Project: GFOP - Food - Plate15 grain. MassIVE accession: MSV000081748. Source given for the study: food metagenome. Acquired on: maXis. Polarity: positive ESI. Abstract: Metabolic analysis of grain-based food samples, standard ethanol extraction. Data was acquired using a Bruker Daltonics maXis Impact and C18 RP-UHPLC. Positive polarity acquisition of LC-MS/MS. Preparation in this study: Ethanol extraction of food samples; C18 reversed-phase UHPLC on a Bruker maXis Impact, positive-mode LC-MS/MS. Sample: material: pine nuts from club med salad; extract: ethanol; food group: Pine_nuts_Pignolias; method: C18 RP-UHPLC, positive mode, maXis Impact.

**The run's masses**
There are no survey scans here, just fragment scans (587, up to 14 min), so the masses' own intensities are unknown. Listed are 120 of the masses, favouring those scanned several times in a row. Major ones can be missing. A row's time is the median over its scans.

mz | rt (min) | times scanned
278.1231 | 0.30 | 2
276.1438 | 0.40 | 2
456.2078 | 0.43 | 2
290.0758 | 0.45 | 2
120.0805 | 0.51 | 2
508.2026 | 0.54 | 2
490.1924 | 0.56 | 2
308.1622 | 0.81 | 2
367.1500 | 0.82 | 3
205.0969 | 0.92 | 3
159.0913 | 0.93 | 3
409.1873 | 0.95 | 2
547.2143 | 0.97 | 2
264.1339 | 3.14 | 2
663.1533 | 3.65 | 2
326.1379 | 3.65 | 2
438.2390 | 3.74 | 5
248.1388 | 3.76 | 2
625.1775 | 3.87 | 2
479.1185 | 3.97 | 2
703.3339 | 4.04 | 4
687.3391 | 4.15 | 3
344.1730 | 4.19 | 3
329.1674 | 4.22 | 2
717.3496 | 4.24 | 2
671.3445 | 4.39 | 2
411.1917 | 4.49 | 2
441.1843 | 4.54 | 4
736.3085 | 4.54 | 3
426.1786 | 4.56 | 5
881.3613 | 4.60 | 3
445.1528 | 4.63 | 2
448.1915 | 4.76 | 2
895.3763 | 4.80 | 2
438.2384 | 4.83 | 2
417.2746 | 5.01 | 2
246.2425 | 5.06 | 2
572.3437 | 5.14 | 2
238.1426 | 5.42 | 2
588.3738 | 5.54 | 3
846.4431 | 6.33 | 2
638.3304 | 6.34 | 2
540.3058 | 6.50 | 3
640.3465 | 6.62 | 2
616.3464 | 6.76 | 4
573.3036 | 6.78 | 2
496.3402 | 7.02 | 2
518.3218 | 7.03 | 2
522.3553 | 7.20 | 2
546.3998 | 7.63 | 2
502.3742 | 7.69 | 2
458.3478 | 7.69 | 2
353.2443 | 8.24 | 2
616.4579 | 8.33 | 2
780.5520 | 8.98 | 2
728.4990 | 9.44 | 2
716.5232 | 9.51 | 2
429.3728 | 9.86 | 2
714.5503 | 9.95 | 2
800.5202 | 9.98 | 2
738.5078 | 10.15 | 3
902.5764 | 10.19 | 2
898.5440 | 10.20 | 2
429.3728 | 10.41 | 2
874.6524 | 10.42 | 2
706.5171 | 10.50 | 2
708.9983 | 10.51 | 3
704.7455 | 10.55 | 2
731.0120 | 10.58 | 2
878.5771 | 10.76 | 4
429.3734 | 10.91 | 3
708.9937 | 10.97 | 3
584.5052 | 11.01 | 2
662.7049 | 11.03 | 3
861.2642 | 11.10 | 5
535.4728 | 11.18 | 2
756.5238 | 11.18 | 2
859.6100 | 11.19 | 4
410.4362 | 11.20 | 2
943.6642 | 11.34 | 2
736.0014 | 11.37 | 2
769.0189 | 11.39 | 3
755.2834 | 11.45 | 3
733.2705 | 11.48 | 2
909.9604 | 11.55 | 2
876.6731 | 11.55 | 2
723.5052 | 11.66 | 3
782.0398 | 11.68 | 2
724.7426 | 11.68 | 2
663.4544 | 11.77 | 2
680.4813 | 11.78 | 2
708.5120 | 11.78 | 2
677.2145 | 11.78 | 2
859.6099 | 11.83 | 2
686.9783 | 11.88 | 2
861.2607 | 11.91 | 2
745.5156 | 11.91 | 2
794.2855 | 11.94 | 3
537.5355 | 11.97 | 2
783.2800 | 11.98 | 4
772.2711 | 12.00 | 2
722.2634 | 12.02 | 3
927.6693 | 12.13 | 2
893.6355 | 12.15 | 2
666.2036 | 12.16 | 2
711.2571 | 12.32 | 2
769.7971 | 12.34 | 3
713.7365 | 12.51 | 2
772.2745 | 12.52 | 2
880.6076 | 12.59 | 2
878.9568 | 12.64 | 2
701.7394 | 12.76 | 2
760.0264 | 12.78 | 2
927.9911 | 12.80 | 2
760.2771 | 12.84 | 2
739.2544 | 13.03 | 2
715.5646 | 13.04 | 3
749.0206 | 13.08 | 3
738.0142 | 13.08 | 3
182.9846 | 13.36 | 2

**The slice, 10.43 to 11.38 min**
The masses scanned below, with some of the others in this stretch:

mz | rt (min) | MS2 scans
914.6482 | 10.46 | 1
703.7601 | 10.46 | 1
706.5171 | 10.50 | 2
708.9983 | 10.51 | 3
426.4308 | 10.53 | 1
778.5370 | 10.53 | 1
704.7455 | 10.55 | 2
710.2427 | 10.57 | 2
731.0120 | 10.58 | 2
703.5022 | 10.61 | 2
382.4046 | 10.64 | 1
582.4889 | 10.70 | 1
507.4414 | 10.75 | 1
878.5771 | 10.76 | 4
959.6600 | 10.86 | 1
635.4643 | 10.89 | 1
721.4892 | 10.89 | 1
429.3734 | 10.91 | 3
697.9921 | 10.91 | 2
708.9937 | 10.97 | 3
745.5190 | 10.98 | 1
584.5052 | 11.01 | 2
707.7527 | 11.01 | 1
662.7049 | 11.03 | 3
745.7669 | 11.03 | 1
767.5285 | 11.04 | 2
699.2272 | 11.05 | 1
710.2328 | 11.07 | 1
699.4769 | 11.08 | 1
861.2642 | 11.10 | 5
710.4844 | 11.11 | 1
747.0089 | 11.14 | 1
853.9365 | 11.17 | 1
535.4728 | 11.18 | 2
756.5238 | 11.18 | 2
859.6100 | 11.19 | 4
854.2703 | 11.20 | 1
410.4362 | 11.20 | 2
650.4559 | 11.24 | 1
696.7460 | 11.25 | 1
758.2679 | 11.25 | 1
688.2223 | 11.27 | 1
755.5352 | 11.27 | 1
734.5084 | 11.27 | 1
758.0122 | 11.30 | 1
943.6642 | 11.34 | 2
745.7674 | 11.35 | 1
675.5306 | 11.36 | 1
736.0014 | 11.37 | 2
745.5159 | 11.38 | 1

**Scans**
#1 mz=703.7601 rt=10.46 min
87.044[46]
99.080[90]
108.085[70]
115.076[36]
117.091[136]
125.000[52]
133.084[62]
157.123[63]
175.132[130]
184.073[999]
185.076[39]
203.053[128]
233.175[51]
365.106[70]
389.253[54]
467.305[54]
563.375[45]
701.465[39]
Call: Small ions: 117.091 C6H13O2+, 99.080 C6H11O+.

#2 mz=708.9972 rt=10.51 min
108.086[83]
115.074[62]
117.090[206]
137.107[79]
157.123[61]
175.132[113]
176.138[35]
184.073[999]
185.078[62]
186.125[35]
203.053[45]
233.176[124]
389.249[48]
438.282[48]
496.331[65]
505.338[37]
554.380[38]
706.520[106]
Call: Small ions: 157.123 C9H17O2+, 137.107 C8H13N2+.

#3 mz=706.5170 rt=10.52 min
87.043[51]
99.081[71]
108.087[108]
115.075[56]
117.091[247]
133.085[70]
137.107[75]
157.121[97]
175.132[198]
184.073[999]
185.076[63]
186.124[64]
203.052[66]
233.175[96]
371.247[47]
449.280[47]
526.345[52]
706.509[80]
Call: Small ions: 137.107 C8H13N2+, 117.091 C6H13O2+, 99.081 C6H11O+, 87.043 C4H7O2+.

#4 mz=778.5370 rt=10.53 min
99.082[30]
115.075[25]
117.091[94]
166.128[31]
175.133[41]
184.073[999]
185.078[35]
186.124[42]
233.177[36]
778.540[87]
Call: PC 36:6, C44H76NO8P, [M+H]+; phosphatidylcholine by its class-specific fragments.
Peak formulas, by exact mass: 117.091 = C6H13O2+; 175.133 = C9H19O3+; 184.073 = C5H15NO4P+; 778.540 = C44H77NO8P+ (precursor)

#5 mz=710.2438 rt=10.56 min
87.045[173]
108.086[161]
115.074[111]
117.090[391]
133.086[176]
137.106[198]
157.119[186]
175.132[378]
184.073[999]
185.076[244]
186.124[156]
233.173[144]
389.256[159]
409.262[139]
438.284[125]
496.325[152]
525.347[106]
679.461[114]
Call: Small ions: 137.106 C8H13N2+, 133.086 C6H13O3+.

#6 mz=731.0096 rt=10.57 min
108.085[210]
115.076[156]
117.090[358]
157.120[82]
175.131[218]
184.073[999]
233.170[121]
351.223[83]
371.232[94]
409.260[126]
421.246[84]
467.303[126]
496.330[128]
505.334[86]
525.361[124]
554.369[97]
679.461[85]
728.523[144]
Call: Small ions: 115.076 C6H11O2+.

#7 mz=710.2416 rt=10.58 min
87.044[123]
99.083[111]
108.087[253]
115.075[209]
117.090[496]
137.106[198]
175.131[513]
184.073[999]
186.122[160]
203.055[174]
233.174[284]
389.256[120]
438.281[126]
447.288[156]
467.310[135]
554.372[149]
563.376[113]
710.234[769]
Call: Small ions: 137.106 C8H13N2+, 87.044 C4H7O2+.

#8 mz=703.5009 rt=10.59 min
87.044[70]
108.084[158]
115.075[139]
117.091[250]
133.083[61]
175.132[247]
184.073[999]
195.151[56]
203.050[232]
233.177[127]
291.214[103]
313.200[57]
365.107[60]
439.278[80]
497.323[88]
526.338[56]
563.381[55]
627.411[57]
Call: Best ion formula, uncertain: C37H72N2O8P+.
Peak formulas, by exact mass: 87.044 = C4H7O2+; 115.075 = C6H11O2+; 117.091 = C6H13O2+; 175.132 = C9H19O3+; 184.073 = C5H15NO4P+; 291.214 = C15H31O5+; 313.200 = C17H29O5+; 563.381 = C28H56N2O7P+

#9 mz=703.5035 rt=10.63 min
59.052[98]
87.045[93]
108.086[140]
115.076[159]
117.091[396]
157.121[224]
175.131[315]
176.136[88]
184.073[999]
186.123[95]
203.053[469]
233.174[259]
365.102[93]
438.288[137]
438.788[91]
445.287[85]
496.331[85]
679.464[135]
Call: Small ions: 117.091 C6H13O2+, 87.045 C4H7O2+.

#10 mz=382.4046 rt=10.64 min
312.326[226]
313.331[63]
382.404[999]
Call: [M+H]+ of C25H51NO; probably amylamine-C20:0, CCCCCCCCCCCCCCCCCCCC(=O)NCCCCC or a near isomer.
Peak formulas, by exact mass: 312.326 = C20H42NO+ (loss of C5H10); 382.404 = C25H52NO+ (precursor)
Possible structures for C25H51NO [M+H]+ (probability): amylamine-C20:0, CCCCCCCCCCCCCCCCCCCC(=O)NCCCCC (0.23); CCCCCCCCCCCCCCCCCCCC(=O)NCC(C)CC (in silico) (0.05); CCCCCCCCCCCCCCCCCCCC(=O)NCCC(C)C (in silico) (0.03); something else (0.69)

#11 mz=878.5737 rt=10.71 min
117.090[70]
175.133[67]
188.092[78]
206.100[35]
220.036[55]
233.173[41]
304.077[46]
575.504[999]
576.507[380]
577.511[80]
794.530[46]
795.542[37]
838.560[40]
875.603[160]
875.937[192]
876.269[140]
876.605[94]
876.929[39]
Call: Ion C45H85NO13P+, likely [M+H]+ of C45H84NO13P; structure open.
Peak formulas, by exact mass: 175.133 = C9H19O3+; 188.092 = C8H14NO4+; 220.036 = C7H11NO5P+; 233.173 = C12H25O4+; 304.077 = C8H19NO9P+; 575.504 = C37H67O4+; 794.530 = C44H77NO9P+
Possible structures for C45H84NO13P [M+H]+ (probability): CCCCCC=CCC=CCCCCCCCC(=O)OC(COC(=O)CCCCCCCCCCCCCCC)COP(=O)(O)OCCNCC1(O)OCC(O)C(O)C1O (0.29); something else (0.71)

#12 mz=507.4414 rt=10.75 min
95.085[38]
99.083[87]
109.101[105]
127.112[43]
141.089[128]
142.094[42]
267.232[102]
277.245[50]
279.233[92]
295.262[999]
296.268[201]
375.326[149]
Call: Best ion formula, uncertain: C32H59O4+.
Peak formulas, by exact mass: 109.101 = C8H13+; 267.232 = C17H31O2+; 295.262 = C19H35O2+; 375.326 = C25H43O2+

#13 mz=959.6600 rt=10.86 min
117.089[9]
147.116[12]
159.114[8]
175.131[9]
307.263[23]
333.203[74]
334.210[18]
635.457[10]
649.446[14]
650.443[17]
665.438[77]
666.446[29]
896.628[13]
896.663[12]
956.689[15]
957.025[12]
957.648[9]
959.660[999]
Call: Small ions: 147.116 C11H15+.

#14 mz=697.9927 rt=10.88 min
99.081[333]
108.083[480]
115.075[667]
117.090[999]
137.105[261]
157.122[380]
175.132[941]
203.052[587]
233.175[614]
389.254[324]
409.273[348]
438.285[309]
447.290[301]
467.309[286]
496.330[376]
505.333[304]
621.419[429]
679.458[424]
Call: Small ions: 99.081 C6H11O+.

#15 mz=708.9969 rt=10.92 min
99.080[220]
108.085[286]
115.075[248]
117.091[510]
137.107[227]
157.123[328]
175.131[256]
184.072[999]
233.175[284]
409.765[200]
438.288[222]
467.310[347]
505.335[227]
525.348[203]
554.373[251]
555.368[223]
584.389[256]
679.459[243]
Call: Small ions: 157.123 C9H17O2+, 137.107 C8H13N2+, 117.091 C6H13O2+, 99.080 C6H11O+.

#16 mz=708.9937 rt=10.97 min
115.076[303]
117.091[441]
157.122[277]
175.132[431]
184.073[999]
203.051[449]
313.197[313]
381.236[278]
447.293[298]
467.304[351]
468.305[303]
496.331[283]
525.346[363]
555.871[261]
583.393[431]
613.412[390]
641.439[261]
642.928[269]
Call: Small ions: 157.122 C9H17O2+, 117.091 C6H13O2+, 115.076 C6H11O2+.

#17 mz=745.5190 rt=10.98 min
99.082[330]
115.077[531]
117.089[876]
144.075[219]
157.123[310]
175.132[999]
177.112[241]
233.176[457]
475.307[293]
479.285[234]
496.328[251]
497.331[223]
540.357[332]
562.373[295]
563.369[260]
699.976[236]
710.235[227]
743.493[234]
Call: Small ions: 144.075 C5H10N3O2+.

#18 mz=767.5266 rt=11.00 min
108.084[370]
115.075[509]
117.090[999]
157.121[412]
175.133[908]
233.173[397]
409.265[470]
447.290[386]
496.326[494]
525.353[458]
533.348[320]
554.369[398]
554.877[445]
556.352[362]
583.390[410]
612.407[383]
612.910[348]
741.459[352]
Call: Small ions: 115.075 C6H11O2+.

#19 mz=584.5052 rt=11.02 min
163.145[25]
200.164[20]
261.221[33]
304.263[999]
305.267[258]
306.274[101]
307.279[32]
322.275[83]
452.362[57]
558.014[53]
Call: Ion C38H66NO3+, likely [M+H]+ of C38H65NO3; structure open.
Peak formulas, by exact mass: 304.263 = C20H34NO+
Possible structures for C38H65NO3 [M+H]+ (probability): CCC=CCC=CCC=CCCCCCCCC(=O)NCCOC(=O)CCCCCCCC=CCC=CCCCCC (in silico) (0.11); something else (0.89)

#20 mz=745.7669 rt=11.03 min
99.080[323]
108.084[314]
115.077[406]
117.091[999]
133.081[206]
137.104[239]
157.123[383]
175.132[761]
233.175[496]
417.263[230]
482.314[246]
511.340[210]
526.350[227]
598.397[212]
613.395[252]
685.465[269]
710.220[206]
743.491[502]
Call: Small ions: 117.091 C6H13O2+, 99.080 C6H11O+.

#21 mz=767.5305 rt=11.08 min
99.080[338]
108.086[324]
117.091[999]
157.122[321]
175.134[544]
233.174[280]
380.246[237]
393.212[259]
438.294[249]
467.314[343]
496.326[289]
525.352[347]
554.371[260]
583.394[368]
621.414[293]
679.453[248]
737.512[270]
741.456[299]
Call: Small ions: 157.122 C9H17O2+, 99.080 C6H11O+.

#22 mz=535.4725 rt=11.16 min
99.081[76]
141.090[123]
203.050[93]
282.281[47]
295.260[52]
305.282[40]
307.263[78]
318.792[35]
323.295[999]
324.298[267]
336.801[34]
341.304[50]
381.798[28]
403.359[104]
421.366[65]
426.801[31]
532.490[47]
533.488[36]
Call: Formula candidates: C34H63O4+, score 0.26.

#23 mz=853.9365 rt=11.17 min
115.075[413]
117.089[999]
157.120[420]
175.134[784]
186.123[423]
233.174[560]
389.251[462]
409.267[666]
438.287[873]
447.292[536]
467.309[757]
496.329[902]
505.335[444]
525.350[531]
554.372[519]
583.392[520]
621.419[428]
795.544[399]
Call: Small ions: 115.075 C6H11O2+.

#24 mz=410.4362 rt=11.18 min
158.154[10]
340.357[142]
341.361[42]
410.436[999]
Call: Ion C27H56NO+, likely [M+H]+ of C27H55NO; structure open.
Peak formulas, by exact mass: 158.154 = C9H20NO+; 340.357 = C22H46NO+ (loss of C5H10); 410.436 = C27H56NO+ (precursor)
Possible structures for C27H55NO [M+H]+ (probability): N-[(2R)-2-methylbutyl]docosanamide, CCCCCCCCCCCCCCCCCCCCCC(=O)NCC(C)CC (0.14); N-pentyldocosanamide, CCCCCCCCCCCCCCCCCCCCCC(=O)NCCCCC (0.08); CCCCCCCCCCCCCCCCCCCCCC(=O)NCCC(C)C (in silico) (0.04); something else (0.74)

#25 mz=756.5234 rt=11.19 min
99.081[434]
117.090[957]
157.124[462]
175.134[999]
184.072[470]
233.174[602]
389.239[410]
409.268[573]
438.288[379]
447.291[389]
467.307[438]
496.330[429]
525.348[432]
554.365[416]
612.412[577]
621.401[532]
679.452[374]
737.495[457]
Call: Small ions: 99.081 C6H11O+.

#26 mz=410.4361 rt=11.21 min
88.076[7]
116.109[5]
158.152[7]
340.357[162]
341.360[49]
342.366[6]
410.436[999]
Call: Ion C27H56NO+, likely [M+H]+ of C27H55NO; structure open.
Peak formulas, by exact mass: 88.076 = C4H10NO+; 340.357 = C22H46NO+ (loss of C5H10); 410.436 = C27H56NO+ (precursor)
Possible structures for C27H55NO [M+H]+ (probability): N-[(2R)-2-methylbutyl]docosanamide, CCCCCCCCCCCCCCCCCCCCCC(=O)NCC(C)CC (0.14); N-pentyldocosanamide, CCCCCCCCCCCCCCCCCCCCCC(=O)NCCCCC (0.08); CCCCCCCCCCCCCCCCCCCCCC(=O)NCCC(C)C (in silico) (0.04); something else (0.74)

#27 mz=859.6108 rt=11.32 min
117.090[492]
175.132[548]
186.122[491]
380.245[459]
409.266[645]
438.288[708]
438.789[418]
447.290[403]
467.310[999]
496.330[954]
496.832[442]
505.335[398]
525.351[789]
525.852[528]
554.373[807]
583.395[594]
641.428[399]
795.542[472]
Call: No annotation.

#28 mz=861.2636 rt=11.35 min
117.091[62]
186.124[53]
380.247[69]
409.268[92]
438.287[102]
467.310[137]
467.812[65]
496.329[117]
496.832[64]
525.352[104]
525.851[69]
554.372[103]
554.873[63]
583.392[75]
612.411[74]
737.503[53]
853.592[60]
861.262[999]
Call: Small ions: 117.091 C6H13O2+.

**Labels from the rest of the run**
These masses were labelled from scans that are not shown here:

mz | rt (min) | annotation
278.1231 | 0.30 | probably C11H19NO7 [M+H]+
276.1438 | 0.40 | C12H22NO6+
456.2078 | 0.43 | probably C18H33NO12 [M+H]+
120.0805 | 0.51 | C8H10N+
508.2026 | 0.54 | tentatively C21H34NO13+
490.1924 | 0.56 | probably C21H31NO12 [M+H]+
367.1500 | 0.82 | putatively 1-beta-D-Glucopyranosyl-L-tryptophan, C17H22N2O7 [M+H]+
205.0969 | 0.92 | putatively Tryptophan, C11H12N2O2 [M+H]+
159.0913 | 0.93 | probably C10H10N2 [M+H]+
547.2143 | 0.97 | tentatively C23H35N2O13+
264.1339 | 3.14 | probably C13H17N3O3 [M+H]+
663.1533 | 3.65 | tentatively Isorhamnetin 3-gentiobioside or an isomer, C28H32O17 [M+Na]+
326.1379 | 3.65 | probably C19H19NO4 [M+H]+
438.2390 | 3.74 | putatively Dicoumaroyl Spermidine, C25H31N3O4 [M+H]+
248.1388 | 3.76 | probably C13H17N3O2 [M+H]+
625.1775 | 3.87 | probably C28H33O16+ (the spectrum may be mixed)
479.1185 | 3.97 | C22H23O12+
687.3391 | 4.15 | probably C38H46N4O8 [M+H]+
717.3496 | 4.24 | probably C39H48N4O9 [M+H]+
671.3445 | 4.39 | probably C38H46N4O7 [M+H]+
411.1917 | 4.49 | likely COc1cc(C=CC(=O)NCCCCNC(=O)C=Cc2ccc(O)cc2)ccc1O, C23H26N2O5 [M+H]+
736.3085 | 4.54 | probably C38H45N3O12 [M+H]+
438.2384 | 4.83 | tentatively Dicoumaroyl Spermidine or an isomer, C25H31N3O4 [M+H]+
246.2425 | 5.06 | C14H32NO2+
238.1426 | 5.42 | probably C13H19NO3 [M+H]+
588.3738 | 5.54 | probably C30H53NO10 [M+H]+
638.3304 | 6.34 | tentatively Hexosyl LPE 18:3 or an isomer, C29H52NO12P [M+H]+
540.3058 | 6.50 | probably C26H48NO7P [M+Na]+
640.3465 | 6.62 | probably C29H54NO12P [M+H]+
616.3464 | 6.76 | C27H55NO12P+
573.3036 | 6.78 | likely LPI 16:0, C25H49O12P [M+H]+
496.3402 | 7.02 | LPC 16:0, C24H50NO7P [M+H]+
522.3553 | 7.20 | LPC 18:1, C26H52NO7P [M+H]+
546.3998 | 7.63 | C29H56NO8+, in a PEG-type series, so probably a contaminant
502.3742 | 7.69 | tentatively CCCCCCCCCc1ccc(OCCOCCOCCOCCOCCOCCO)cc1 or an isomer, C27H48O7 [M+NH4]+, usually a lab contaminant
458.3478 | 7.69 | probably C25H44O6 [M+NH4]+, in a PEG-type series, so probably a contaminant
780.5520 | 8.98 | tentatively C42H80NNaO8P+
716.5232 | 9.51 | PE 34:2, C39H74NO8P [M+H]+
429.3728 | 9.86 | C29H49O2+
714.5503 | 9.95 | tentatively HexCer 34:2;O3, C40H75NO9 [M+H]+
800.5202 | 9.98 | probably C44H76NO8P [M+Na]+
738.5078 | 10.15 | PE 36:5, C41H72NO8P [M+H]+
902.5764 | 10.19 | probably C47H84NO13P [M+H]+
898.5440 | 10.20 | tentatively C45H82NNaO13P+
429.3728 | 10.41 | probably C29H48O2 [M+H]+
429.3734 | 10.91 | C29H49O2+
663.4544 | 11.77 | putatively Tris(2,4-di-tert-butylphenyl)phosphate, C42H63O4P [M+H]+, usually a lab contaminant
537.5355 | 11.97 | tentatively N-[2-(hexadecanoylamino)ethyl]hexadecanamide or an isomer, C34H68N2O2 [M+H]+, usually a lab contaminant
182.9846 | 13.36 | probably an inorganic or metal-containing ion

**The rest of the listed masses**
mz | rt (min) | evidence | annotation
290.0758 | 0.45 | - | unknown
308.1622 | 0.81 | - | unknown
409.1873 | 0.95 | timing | probably [2M+H]+ of the molecule that gives 205.0969 (putatively Tryptophan)
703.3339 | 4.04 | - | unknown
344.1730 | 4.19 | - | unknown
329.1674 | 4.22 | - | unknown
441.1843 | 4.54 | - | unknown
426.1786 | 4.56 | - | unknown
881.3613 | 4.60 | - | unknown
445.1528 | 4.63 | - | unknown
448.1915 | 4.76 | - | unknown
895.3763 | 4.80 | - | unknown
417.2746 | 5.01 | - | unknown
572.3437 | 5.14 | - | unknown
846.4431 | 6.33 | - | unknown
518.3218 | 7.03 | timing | probably [M+Na]+ of the molecule that gives 496.3402 (LPC 16:0)
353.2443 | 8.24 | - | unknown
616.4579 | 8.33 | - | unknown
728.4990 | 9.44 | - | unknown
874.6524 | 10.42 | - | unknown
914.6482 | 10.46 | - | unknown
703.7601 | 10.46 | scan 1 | unknown
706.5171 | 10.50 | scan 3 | unknown
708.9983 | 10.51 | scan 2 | unknown
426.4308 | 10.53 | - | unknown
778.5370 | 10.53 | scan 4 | PC 36:6, C44H76NO8P [M+H]+
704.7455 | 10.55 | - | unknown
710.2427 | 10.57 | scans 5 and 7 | unknown
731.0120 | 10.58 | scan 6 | unknown
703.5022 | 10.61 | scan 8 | tentatively C37H72N2O8P+
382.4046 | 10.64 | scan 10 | likely amylamine-C20:0 or an isomer, C25H51NO [M+H]+
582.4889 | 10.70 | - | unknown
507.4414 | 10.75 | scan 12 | tentatively C32H59O4+
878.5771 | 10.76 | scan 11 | probably C45H84NO13P [M+H]+
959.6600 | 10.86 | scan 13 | unknown
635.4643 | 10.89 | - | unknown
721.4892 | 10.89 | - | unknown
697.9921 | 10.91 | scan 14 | unknown
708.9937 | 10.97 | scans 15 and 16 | unknown
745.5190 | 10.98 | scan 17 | unknown
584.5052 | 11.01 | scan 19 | probably C38H65NO3 [M+H]+
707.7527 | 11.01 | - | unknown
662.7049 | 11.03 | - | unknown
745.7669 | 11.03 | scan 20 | unknown
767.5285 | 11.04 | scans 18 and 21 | unknown
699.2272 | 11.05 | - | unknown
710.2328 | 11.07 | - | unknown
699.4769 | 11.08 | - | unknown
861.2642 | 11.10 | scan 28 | unknown
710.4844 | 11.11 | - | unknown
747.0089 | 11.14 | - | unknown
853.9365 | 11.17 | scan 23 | unknown
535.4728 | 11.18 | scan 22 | unknown
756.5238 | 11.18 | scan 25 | unknown
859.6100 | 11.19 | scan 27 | unknown
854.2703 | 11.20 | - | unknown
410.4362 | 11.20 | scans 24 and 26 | probably C27H55NO [M+H]+
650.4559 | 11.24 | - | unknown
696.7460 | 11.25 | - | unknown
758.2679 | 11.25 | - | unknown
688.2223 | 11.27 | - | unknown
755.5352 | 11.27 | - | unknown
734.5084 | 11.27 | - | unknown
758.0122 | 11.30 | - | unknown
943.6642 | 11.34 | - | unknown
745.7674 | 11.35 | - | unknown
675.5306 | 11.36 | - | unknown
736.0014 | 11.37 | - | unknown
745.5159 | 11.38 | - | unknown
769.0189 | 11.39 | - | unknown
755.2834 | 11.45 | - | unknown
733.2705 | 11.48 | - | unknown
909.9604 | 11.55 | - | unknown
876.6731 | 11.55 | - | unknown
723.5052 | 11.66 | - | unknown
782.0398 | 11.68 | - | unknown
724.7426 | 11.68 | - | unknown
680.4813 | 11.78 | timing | probably [M+NH4]+ of the molecule that gives 663.4544 (putatively Tris(2,4-di-tert-butylphenyl)phosphate), usually a lab contaminant
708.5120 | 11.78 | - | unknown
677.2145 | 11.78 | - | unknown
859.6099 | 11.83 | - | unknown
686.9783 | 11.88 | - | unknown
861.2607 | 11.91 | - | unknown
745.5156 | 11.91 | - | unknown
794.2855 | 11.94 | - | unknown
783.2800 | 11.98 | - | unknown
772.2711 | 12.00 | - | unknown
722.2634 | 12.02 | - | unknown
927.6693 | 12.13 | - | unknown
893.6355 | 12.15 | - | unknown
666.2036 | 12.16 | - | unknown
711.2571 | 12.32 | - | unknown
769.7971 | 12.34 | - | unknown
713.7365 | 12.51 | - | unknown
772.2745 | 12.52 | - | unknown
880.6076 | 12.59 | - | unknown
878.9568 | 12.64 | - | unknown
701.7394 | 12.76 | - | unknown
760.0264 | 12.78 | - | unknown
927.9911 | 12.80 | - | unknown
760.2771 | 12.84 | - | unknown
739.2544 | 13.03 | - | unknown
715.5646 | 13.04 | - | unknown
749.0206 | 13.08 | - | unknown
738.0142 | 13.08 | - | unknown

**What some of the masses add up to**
- At 0.92 min, 2 masses probably come from one molecule, putatively Tryptophan (C11H12N2O2): 205.0969 [M+H]+ and 409.1873 [2M+H]+.
- At 7.02 min, 2 masses probably come from one molecule, LPC 16:0 (C24H50NO7P): 496.3402 [M+H]+ and 518.3218 [M+Na]+.
- At 11.77 min, 2 masses probably come from one molecule, putatively Tris(2,4-di-tert-butylphenyl)phosphate (C42H63O4P), usually a lab contaminant: 663.4544 [M+H]+ and 680.4813 [M+NH4]+.